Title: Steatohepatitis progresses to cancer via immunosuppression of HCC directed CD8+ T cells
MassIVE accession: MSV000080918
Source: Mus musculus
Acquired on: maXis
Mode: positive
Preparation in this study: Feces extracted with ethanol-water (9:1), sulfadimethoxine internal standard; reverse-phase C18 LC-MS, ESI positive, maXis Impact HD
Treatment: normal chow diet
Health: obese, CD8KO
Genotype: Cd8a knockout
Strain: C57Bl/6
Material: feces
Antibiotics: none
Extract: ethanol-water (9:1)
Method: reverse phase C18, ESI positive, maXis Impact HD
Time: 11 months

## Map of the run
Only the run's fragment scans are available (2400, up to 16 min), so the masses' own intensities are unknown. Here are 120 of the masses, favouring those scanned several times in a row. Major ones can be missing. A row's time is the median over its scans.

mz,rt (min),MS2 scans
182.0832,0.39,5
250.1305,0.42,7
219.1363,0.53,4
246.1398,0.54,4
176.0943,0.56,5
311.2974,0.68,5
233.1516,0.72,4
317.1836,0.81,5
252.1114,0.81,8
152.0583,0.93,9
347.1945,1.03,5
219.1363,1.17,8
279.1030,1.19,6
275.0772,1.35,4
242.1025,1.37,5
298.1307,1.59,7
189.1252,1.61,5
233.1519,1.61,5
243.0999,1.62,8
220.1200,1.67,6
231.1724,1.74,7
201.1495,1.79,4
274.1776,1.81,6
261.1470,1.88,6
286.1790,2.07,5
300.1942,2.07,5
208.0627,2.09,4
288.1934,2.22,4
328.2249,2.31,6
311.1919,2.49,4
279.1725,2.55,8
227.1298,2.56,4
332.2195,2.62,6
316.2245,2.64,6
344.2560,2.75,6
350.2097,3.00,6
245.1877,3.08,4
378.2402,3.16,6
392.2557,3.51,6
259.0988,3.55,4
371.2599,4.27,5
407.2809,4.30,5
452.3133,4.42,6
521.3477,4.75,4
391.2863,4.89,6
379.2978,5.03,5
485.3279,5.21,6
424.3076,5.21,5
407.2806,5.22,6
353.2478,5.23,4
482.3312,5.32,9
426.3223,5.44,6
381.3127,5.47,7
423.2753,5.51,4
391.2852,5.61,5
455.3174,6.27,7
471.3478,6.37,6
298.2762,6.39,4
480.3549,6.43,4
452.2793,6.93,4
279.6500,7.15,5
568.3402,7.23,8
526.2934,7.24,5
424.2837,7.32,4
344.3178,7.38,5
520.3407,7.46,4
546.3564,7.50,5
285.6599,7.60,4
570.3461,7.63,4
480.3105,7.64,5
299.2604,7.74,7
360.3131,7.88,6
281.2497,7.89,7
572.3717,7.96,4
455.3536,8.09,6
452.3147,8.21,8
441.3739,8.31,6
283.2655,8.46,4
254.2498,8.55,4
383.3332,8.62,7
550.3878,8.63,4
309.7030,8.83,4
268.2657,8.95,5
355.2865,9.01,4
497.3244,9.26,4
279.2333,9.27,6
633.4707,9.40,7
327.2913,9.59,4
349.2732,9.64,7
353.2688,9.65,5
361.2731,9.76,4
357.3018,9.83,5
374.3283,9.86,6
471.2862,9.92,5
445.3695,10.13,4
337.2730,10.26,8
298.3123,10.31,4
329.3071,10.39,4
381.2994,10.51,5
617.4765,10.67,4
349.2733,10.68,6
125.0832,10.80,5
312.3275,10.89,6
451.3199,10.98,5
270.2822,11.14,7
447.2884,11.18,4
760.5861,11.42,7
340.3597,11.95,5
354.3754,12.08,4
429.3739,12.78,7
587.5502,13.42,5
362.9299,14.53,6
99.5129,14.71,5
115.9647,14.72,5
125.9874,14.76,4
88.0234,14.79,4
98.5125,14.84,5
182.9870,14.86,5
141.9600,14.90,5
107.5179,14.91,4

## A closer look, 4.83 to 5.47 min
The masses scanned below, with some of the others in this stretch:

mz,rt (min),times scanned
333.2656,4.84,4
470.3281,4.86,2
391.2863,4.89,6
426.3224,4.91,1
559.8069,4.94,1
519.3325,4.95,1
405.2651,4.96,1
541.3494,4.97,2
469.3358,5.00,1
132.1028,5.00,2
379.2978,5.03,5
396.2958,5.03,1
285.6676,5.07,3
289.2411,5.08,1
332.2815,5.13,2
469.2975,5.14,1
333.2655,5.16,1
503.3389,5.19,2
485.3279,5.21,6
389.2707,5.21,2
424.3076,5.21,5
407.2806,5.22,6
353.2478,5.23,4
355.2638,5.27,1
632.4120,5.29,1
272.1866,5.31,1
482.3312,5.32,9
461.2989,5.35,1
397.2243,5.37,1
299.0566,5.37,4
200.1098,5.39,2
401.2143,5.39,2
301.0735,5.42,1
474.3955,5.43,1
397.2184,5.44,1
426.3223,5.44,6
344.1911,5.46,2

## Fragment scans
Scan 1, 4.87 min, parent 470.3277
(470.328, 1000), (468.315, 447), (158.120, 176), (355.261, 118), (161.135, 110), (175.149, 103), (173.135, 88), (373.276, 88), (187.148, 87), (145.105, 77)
Tentative formulas, best first: C26H48NO4S+ 0.13. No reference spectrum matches.

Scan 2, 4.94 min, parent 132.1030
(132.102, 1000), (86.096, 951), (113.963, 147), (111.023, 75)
[M+H]+ of C6H13NO2; a weak lead is Leucine, CC(C)CC(N)C(=O)O or something close to it. Estimated probability 0.55.

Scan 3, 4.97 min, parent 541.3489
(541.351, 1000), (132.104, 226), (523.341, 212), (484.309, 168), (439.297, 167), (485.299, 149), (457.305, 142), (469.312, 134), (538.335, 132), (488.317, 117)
Precursor loses H2O to 523.341. Tentative formulas, best first: C28H49N2O8+ 0.69; C35H45N2O3+ 0.08. The first would be C28H48N2O8 as [M+H]+. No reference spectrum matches.

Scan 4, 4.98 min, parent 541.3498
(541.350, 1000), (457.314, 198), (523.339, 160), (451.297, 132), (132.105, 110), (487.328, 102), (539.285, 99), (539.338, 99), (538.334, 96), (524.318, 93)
Precursor loses H2O to 523.339. Ion formula probably C31H50NaO6+. This scan alone may not settle the call.

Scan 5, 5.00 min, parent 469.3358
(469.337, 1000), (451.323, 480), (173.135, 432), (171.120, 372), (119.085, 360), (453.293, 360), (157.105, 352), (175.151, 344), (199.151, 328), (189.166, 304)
Precursor loses H2O to 451.323. Ion formula probably C30H45O4+.

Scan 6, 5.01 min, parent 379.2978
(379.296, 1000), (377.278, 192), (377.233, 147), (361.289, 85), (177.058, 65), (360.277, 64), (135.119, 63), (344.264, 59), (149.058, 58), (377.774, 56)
Precursor loses H2O to 361.289, H2O + NH3 to 344.264. Ion formula probably C22H39N2O3+. This scan alone may not settle the call.

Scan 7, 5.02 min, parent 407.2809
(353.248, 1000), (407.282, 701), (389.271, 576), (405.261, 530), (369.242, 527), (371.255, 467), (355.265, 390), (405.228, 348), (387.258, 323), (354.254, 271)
Precursor loses H2O to 389.271, 3 H2O to 353.248. Ion formula probably C24H39O5+.

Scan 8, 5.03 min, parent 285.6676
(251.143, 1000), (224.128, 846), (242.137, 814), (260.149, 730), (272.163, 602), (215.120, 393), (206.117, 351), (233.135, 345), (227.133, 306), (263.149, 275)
No confident formula. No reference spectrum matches.

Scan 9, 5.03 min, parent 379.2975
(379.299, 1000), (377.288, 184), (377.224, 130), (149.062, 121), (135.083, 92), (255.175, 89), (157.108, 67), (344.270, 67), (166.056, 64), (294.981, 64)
Ion formula probably C22H39N2O3+. This scan alone may not settle the call.

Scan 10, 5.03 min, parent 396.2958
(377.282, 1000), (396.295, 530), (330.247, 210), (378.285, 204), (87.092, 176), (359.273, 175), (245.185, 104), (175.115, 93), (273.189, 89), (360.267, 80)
Ion formula probably C22H39N2O4+. The selected precursor is its M+1 isotope peak. Estimated probability 0.79.

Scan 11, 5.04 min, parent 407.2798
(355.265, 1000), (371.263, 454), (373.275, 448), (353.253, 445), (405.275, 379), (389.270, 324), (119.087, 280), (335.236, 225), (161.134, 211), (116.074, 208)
Precursor loses H2O to 389.270. Ion formula probably C24H39O5+.

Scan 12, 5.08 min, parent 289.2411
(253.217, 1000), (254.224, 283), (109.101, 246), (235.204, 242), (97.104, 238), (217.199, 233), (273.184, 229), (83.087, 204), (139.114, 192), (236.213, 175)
Ion formula C16H33O4+; adduct and structure open. This scan alone may not settle the call.

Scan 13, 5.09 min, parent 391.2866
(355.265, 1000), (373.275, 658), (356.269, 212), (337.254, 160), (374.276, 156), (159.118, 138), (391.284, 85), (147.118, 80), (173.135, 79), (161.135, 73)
Precursor loses H2O to 373.275, 2 H2O to 355.265, 3 H2O to 337.254. Likely cholic acid, CC(CCC(=O)O)C1CCC2C3C(O)CC4CC(O)CCC4(C)C3CC(O)C12C or a close isomer (C24H40O5, [M+H-H2O]+). Estimated probability 0.76.
Possible structures (probability): 0.36 cholic acid, CC(CCC(=O)O)C1CCC2C3C(O)CC4CC(O)CCC4(C)C3CC(O)C12C as [M+H-H2O]+; 0.04 CC(CCC(=O)O)C1CCC2C3CCC4CC(O)CCC4(C)C34OC4CC12C as [M+H]+; 0.04 3beta-Hydroxy-11-oxo-5beta-cholan-24-oic Acid, CC(CCC(=O)O)C1CCC2C3CCC4CC(O)CCC4(C)C3C(=O)CC12C as [M+H]+; 0.04 CC(CCC(=O)O)C1CCC2C3C(O)CC4CC(O)CCC4(C)C3C(O)CC12C as [M+H-H2O]+; 0.04 3alpha,12alpha,15alpha-Trihydroxy-5beta-cholan-24-oic Acid, CC(CCC(=O)O)C1CC(O)C2C3CCC4CC(O)CCC4(C)C3CC(O)C12C as [M+H-H2O]+; 0.48 something else

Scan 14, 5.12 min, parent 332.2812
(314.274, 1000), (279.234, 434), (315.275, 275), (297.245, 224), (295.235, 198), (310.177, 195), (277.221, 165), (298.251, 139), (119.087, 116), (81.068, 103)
Precursor loses H2O + NH3 to 297.245. Ion formula probably C18H38NO4+. Estimated probability 0.83.

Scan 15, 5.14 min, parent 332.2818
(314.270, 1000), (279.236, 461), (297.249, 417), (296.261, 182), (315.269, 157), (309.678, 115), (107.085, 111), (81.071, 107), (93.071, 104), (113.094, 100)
Precursor loses H2O to 314.270, 2 H2O to 296.261. Ion formula probably C18H38NO4+. Estimated probability 0.81.

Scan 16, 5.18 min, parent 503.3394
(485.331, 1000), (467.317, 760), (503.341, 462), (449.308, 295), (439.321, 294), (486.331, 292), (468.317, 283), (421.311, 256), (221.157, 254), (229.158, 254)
Precursor loses H2O to 485.331, 2 H2O to 467.317, 3 H2O to 449.308, CH2O2 + H2O to 439.321. C30H47O6+; most likely C30H46O6 as [M+H]+. No structure assigned. Estimated probability 0.75.

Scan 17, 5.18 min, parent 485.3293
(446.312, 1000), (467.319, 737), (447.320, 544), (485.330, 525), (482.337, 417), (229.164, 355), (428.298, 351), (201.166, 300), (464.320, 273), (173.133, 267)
Comes out with scan 16, and together they fit one molecule, C30H46O6, as [M+H]+ there and [M+H-H2O]+ here. So this ion is probably C30H45O5+.

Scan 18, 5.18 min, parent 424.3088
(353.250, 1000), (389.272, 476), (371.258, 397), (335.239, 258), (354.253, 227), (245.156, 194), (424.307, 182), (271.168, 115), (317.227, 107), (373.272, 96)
Precursor loses H2O + NH3 to 389.272. Likely 7-Ketodeoxycholic acid, CC(CCC(=O)O)C1CCC2C3C(=O)CC4CC(O)CCC4(C)C3CC(O)C12C or a close isomer (C24H38O5, [M+NH4]+). Estimated probability 0.81.
Possible structures for C24H38O5 [M+NH4]+ (probability): 0.45 7-Ketodeoxycholic acid, CC(CCC(=O)O)C1CCC2C3C(=O)CC4CC(O)CCC4(C)C3CC(O)C12C; 0.55 something else

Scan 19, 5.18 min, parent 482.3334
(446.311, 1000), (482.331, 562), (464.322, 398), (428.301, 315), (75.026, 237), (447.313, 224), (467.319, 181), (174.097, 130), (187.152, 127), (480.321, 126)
Precursor loses H2O to 464.322, 2 H2O to 446.311, 3 H2O to 428.301. [M+H]+ of C27H47NO4S; a weak lead is CSCCNC(=O)CCC(C)C1CCC2C3C(O)CC4CC(O)CCC4(C)C3CC(O)C12C or something close to it. This scan alone may not settle the call. Estimated probability 0.51.
Possible structures for C27H47NO4S [M+H]+ (probability): 0.33 CSCCNC(=O)CCC(C)C1CCC2C3C(O)CC4CC(O)CCC4(C)C3CC(O)C12C; 0.10 CSCCNC(=O)CCC(C)C1CCC2C3C(O)C(O)C4CC(O)CCC4(C)C3CCC12C; 0.57 something else

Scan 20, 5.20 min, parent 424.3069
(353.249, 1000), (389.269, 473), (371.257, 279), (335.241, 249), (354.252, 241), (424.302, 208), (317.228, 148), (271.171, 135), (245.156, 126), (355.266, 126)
Precursor loses H2O + NH3 to 389.269. Likely 3-alpha-7-beta-12-keto, CC(CCC(=O)O)C1CCC2C3C(O)CC4CC(O)CCC4(C)C3CC(=O)C12C or a close isomer (C24H38O5, [M+NH4]+). Estimated probability 0.86.
Possible structures for C24H38O5 [M+NH4]+ (probability): 0.47 3-alpha-7-beta-12-keto, CC(CCC(=O)O)C1CCC2C3C(O)CC4CC(O)CCC4(C)C3CC(=O)C12C; 0.03 3alpha,12beta-Dihydroxy-11-oxo-5beta-cholan-24-oic Acid, CC(CCC(=O)O)C1CCC2C3CCC4CC(O)CCC4(C)C3C(=O)C(O)C12C; 0.50 something else

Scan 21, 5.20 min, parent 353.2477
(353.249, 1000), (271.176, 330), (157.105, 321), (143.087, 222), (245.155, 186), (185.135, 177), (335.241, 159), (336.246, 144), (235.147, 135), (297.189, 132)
Ion formula C24H33O2+; adduct and structure open. Possibly formed in the source. Estimated probability 1.00.

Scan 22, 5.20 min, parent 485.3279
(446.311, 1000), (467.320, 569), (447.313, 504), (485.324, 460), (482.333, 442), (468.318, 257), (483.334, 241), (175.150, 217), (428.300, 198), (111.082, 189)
Comes out with scan 16, and together they fit one molecule, C30H46O6, as [M+H]+ there and [M+H-H2O]+ here. So this ion is probably C30H45O5+.

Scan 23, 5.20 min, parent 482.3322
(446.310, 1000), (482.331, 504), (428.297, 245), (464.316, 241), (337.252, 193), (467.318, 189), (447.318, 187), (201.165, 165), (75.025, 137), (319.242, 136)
Precursor loses 2 H2O to 446.310, 3 H2O to 428.297. [M+H]+ of C27H47NO4S; a weak lead is CSCCNC(=O)CCC(C)C1CCC2C3C(O)CC4CC(O)CCC4(C)C3CC(O)C12C or something close to it. This scan alone may not settle the call. Estimated probability 0.52.
Possible structures for C27H47NO4S [M+H]+ (probability): 0.37 CSCCNC(=O)CCC(C)C1CCC2C3C(O)CC4CC(O)CCC4(C)C3CC(O)C12C; 0.11 CSCCNC(=O)CCC(C)C1CCC2C3C(O)C(O)C4CC(O)CCC4(C)C3CCC12C; 0.52 something else

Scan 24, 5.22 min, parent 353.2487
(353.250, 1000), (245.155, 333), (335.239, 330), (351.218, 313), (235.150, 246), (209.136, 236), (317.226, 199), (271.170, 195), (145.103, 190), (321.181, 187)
Precursor loses H2O to 335.239, 2 H2O to 317.226. Ion formula probably C24H33O2+. Possibly formed in the source. Estimated probability 0.59.

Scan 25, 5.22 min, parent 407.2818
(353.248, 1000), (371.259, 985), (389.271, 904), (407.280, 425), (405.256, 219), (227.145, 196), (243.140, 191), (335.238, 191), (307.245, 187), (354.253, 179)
Appears at about the same time as scan 18, and together they fit one molecule, C24H38O5, as [M+NH4]+ there and [M+H]+ here. The ion is then C24H39O5+.
Possible structures for C24H38O5 [M+H]+ (probability): 0.07 3-alpha-7-beta-12-keto, CC(CCC(=O)O)C1CCC2C3C(O)CC4CC(O)CCC4(C)C3CC(=O)C12C; 0.04 7-Ketodeoxycholic acid, CC(CCC(=O)O)C1CCC2C3C(=O)CC4CC(O)CCC4(C)C3CC(O)C12C; 0.89 something else

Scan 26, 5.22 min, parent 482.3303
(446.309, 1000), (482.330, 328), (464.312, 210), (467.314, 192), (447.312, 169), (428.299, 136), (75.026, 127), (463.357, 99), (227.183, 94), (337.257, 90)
Precursor loses 2 H2O to 446.309, 3 H2O to 428.299. [M+H]+ of C27H47NO4S; a weak lead is CSCCNC(=O)CCC(C)C1CCC2C3C(O)CC4CC(O)CCC4(C)C3CC(O)C12C or something close to it. This scan alone may not settle the call. Estimated probability 0.51.
Possible structures for C27H47NO4S [M+H]+ (probability): 0.33 CSCCNC(=O)CCC(C)C1CCC2C3C(O)CC4CC(O)CCC4(C)C3CC(O)C12C; 0.10 CSCCNC(=O)CCC(C)C1CCC2C3C(O)C(O)C4CC(O)CCC4(C)C3CCC12C; 0.57 something else

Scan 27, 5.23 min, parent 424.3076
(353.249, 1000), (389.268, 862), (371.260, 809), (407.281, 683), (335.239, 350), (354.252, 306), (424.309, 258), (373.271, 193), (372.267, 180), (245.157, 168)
Precursor loses NH3 to 407.281, H2O + NH3 to 389.268. Likely 3-alpha-7-beta-12-keto, CC(CCC(=O)O)C1CCC2C3C(O)CC4CC(O)CCC4(C)C3CC(=O)C12C or a close isomer (C24H38O5, [M+NH4]+). Estimated probability 0.87.
Possible structures for C24H38O5 [M+NH4]+ (probability): 0.48 3-alpha-7-beta-12-keto, CC(CCC(=O)O)C1CCC2C3C(O)CC4CC(O)CCC4(C)C3CC(=O)C12C; 0.03 3alpha,12beta-Dihydroxy-11-oxo-5beta-cholan-24-oic Acid, CC(CCC(=O)O)C1CCC2C3CCC4CC(O)CCC4(C)C3C(=O)C(O)C12C; 0.49 something else

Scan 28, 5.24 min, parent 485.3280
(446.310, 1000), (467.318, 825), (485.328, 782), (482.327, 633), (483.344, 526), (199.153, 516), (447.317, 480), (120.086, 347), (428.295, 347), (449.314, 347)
Comes out with scan 16, and the two masses fit one molecule, C30H46O6, as [M+H]+ there and [M+H-H2O]+ here. The ion is then C30H45O5+.

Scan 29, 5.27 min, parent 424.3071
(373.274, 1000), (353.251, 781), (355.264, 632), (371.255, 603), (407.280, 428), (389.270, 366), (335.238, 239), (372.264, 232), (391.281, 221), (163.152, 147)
Precursor loses NH3 to 407.280, H2O + NH3 to 389.270. Ion formula C24H42NO5+; adduct and structure open.

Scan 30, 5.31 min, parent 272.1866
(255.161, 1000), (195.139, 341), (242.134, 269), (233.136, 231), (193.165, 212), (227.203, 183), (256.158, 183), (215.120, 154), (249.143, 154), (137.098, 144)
Precursor loses NH3 to 255.161. Ion formula probably C14H26NO4+.

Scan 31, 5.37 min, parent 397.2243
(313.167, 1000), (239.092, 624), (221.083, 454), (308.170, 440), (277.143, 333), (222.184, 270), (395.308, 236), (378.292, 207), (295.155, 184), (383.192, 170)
Ion formula probably C21H33O7+. This scan alone may not settle the call.

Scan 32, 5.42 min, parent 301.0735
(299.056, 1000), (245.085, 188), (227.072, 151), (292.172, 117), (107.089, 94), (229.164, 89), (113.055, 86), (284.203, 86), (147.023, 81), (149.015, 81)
Precursor loses C2H2O3 to 227.072. Ion formula probably C16H13O6+. This scan alone may not settle the call.

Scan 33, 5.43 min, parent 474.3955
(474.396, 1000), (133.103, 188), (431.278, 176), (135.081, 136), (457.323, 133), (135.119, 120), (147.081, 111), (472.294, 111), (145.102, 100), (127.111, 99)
Ion formula probably C30H52NO3+.

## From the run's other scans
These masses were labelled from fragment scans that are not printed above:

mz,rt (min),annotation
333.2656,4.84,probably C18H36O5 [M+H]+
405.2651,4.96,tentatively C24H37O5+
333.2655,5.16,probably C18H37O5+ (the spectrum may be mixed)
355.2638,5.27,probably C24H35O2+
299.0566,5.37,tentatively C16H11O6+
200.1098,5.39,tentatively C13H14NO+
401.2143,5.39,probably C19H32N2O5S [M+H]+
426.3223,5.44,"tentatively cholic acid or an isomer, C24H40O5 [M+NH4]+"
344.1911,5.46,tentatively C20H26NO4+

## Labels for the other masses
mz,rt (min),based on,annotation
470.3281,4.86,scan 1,not assigned
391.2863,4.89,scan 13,"likely cholic acid or an isomer, C24H40O5 [M+H-H2O]+"
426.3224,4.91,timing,probably [M+NH4]+ of the molecule that gives 391.2863 (likely cholic acid or an isomer)
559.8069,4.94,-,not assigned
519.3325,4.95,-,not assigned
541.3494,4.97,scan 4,tentatively C31H50NaO6+
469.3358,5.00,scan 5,tentatively C30H45O4+
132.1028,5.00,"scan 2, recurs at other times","tentatively Leucine or an isomer, C6H13NO2 [M+H]+ (perhaps background, or a peak's tail)"
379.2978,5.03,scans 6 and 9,tentatively C22H39N2O3+
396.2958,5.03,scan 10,perhaps an isotope peak of C22H39N2O4+
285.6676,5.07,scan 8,not assigned
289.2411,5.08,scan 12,probably C16H33O4+
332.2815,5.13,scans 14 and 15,tentatively C18H38NO4+
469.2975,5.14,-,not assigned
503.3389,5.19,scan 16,probably C30H46O6 [M+H]+
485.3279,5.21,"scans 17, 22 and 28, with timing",probably [M+H-H2O]+ of the molecule that gives 503.3389 (C30H46O6)
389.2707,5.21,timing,probably [M+H-H2O]+ of the molecule that gives 424.3076 (likely 7-Ketodeoxycholic acid or an isomer)
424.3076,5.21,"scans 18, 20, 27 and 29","likely 7-Ketodeoxycholic acid or an isomer, C24H38O5 [M+NH4]+"
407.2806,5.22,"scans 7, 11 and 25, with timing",probably [M+H]+ of the molecule that gives 424.3076 (likely 7-Ketodeoxycholic acid or an isomer)
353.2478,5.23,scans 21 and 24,C24H33O2+
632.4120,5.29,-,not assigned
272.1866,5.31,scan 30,tentatively C14H26NO4+
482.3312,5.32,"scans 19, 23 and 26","tentatively CSCCNC(=O)CCC(C)C1CCC2C3C(O)CC4CC(O)CCC4(C)C3CC(O)C12C or an isomer, C27H47NO4S [M+H]+"
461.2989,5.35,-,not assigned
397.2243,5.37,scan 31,tentatively C21H33O7+
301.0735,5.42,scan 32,tentatively C16H13O6+
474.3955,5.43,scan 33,tentatively C30H52NO3+
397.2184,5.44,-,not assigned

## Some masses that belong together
- At 4.89 min, 2 masses probably come from one molecule, likely cholic acid or an isomer (C24H40O5): 391.2863 [M+H-H2O]+ and 426.3224 [M+NH4]+.
- At 5.19 min, 2 masses probably come from one molecule, C30H46O6: 503.3389 [M+H]+ and 485.3279 [M+H-H2O]+.
- At 5.21 min, 3 masses probably come from one molecule, likely 7-Ketodeoxycholic acid or an isomer (C24H38O5): 424.3076 [M+NH4]+, 407.2806 [M+H]+ and 389.2707 [M+H-H2O]+.